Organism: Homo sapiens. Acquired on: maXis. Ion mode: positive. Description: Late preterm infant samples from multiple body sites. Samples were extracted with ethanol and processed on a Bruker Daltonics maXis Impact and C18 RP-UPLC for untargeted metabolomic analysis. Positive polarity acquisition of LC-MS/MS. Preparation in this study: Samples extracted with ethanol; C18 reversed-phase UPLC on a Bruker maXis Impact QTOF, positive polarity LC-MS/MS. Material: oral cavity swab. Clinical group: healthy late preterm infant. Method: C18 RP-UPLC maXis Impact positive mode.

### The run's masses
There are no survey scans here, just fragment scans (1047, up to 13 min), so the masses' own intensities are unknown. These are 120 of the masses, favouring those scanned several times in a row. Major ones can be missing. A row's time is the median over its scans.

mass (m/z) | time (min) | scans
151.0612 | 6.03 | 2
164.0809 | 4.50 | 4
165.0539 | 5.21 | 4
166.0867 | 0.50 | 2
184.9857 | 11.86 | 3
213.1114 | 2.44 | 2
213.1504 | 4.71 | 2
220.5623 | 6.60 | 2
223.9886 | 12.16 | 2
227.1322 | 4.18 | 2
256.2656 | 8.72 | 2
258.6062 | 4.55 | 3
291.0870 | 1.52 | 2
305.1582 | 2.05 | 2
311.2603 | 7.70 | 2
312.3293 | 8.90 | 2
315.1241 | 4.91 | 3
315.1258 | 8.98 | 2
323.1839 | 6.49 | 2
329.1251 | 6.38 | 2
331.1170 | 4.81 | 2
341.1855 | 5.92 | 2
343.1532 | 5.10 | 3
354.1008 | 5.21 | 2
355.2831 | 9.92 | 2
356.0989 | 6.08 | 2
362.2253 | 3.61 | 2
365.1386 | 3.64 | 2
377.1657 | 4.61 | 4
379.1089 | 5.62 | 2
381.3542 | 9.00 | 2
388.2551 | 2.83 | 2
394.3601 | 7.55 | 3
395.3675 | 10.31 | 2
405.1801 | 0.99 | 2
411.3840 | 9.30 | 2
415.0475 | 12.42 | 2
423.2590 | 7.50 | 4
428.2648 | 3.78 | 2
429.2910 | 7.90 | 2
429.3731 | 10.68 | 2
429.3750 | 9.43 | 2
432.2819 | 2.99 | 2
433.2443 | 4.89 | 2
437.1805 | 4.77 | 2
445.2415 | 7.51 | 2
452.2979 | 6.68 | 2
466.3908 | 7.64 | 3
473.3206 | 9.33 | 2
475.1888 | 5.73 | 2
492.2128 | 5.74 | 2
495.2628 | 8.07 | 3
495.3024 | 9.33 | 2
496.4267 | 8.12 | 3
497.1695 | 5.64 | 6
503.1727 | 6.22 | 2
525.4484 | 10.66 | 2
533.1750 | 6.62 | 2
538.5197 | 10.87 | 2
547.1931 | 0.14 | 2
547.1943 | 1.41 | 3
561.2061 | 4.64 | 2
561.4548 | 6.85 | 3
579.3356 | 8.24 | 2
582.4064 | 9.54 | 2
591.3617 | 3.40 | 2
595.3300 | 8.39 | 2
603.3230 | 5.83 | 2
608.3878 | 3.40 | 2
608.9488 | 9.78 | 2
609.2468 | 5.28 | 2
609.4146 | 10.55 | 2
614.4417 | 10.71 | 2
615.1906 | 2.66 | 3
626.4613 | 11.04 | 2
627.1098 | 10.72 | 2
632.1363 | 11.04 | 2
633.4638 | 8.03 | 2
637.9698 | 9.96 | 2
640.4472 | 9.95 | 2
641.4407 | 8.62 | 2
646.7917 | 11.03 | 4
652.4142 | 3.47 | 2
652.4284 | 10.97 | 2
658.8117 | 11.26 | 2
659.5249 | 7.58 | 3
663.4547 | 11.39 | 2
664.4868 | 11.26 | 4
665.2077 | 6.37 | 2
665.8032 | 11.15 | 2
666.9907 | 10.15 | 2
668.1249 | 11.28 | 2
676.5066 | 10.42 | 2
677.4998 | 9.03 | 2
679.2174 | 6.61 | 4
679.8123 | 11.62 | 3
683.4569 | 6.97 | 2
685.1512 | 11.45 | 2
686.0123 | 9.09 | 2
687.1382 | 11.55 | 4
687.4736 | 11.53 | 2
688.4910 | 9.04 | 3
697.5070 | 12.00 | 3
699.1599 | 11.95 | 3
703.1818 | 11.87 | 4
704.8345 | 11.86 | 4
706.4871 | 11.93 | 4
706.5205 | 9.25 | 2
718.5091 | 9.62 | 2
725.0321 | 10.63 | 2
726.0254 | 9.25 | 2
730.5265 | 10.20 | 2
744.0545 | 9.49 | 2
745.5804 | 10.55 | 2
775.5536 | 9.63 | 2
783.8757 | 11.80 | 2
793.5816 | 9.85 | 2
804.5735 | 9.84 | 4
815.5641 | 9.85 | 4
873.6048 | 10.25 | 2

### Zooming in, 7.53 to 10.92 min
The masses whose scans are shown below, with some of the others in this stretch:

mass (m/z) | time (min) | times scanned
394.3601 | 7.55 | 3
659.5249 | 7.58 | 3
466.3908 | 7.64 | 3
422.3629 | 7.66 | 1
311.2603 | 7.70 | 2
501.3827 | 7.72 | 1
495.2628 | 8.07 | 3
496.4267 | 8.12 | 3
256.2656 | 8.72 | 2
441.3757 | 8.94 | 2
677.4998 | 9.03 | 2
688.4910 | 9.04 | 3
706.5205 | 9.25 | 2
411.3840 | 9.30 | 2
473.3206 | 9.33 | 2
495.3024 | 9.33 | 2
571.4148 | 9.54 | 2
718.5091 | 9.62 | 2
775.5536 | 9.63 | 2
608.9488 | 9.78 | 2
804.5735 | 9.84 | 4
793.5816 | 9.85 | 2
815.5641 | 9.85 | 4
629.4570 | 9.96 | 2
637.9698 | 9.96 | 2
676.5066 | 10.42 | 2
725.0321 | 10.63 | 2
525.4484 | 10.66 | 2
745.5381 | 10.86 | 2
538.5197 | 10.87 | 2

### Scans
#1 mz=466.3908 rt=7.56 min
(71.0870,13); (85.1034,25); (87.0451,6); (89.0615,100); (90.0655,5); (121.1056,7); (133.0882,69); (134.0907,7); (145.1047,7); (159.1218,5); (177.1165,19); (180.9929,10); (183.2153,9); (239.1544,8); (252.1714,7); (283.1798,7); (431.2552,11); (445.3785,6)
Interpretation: Fragments with one fitting formula: 89.0615 C4H9O2+, 87.0451 C4H7O2+, 85.1034 C6H13+, 71.0870 C5H11+. Commonly read as 89.0615 (polyethylene glycol unit), though other structures fit.

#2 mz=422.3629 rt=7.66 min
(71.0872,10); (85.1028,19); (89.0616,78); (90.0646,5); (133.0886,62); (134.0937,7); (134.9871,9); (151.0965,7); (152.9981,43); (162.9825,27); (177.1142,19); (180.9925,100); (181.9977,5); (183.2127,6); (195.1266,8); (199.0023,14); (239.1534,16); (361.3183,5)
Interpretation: Fragments with one fitting formula: 89.0616 C4H9O2+, 85.1028 C6H13+, 71.0872 C5H11+. Commonly read as 89.0616 (polyethylene glycol unit), though other structures fit.

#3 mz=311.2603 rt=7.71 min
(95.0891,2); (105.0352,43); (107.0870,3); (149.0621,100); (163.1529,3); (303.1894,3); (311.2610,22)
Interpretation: Ranked ion formulas (unconfirmed): C19H35O3+, score 0.47.

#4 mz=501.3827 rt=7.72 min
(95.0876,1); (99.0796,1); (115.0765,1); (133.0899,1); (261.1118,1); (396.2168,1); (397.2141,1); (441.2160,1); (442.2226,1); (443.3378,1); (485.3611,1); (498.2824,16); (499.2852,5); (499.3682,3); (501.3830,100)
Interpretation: Tentative composition C26H54NaO7+. Another ion of the same compound would help confirm this.

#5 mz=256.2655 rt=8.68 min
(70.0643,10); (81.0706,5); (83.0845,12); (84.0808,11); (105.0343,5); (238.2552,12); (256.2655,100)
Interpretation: C16H34NO+; most likely C16H33NO as [M+H]+. No structure assigned.
Annotated peaks: 70.0643 C4H8N+; 81.0706 C6H9+; 83.0845 C6H11+; 84.0808 C5H10N+; 238.2552 C16H32N+; 256.2655 C16H34NO+ (precursor)

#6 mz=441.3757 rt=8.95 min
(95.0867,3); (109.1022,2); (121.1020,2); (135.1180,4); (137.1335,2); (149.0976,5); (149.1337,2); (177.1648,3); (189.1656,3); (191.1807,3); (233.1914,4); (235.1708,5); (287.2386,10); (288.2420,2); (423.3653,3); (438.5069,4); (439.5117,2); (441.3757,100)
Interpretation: Formula C30H48O2, ion [M+H]+. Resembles 11-oxo-alpha-amyrin (CC1(C)C(O)CCC2(C)C1CCC1(C)C2C(=O)C=C2C3C(C)C(C)CCC3(C)CCC21C) but not peak for peak; possibly an isomer.
Annotated peaks: 95.0867 C7H11+; 109.1022 C8H13+; 121.1020 C9H13+; 135.1180 C10H15+; 137.1335 C10H17+; 149.0976 C10H13O+; 149.1337 C11H17+; 177.1648 C13H21+; 189.1656 C14H21+; 191.1807 C14H23+; 233.1914 C16H25O+; 235.1708 C15H23O2+; 287.2386 C20H31O+; 423.3653 C30H47O+; 441.3757 C30H49O2+ (precursor)

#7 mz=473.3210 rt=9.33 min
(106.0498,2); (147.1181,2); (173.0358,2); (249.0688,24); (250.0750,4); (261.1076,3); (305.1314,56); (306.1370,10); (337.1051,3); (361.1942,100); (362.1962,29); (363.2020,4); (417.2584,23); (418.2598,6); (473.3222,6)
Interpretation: C29H46O3P+; most likely C29H45O3P as [M+H]+. No structure assigned.
Annotated peaks: 305.1314 C17H22O3P+; 361.1942 C21H30O3P+; 417.2584 C25H38O3P+; 473.3222 C29H46O3P+ (precursor)
Possible structures for C29H45O3P [M+H]+ (probability): CC(C)(C)c1ccc(OP(C)(=O)Oc2ccc(C(C)(C)C)cc2C(C)(C)C)c(C(C)(C)C)c1: 0.25; bis(2,4-ditert-butylphenyl) methyl phosphite, COP(Oc1ccc(C(C)(C)C)cc1C(C)(C)C)Oc1ccc(C(C)(C)C)cc1C(C)(C)C: 0.14; Cc1cc(C(C)(C)C)c(OP(O)Oc2ccc(C(C)(C)C)cc2C(C)(C)C)c(C(C)(C)C)c1: 0.11; none of these: 0.50

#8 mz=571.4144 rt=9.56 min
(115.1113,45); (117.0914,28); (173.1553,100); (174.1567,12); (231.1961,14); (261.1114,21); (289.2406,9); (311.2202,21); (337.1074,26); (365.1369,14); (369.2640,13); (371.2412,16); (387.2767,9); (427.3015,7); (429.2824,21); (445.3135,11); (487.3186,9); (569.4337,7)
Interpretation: Ranked ion formulas (unconfirmed): C32H60O6P+, score 0.18.

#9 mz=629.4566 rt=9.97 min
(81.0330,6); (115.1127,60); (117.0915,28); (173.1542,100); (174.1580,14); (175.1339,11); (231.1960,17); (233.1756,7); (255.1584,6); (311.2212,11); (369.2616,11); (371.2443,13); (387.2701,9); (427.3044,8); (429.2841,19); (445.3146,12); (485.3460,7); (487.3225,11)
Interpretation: Ranked ion formulas (unconfirmed): C42H61O4+, score 0.32.

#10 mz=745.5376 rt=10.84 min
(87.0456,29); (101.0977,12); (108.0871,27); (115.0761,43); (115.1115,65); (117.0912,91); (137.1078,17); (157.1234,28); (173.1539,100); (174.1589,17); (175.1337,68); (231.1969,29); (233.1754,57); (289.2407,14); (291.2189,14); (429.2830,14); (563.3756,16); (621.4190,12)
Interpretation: Fragments with one fitting formula: 87.0456 C4H7O2+.

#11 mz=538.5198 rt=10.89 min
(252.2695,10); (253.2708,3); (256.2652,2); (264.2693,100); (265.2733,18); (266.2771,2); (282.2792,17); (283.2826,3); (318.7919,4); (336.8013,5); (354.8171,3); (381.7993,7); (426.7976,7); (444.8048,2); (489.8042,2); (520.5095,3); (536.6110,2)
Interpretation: Level 3: Cer 18:1;O2/16:0 | C34H67NO3 | [M+H]+.
Annotated peaks: 252.2695 C17H34N+; 264.2693 C18H34N+; 282.2792 C18H36NO+

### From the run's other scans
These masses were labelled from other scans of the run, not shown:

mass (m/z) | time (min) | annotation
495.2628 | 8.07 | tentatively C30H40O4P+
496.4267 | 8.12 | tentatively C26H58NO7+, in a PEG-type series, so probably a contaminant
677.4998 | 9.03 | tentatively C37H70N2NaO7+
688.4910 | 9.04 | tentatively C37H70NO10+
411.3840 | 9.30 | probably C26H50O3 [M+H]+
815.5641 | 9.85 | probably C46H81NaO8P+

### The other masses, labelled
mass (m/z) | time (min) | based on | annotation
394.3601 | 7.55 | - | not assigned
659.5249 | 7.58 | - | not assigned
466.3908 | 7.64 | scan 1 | not assigned
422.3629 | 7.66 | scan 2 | not assigned
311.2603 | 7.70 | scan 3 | not assigned
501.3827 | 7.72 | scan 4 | tentatively C26H54NaO7+
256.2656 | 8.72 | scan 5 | probably C16H33NO [M+H]+
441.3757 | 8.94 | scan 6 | tentatively 11-oxo-alpha-amyrin or an isomer, C30H48O2 [M+H]+
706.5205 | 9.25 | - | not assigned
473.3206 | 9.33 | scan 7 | probably C29H45O3P [M+H]+
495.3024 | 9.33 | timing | probably [M+Na]+ of the molecule that gives 473.3206 (C29H45O3P)
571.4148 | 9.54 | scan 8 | not assigned
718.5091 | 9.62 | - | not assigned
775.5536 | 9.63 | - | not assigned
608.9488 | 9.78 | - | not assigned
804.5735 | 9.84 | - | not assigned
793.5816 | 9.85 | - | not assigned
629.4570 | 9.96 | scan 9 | not assigned
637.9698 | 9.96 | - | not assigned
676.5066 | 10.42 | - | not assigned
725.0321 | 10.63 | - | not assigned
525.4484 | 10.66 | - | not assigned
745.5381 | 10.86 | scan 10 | not assigned
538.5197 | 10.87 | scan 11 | Cer 18:1;O2/16:0, C34H67NO3 [M+H]+

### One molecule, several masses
- At 9.33 min, 2 masses probably come from one molecule, C29H45O3P: 473.3206 [M+H]+ and 495.3024 [M+Na]+.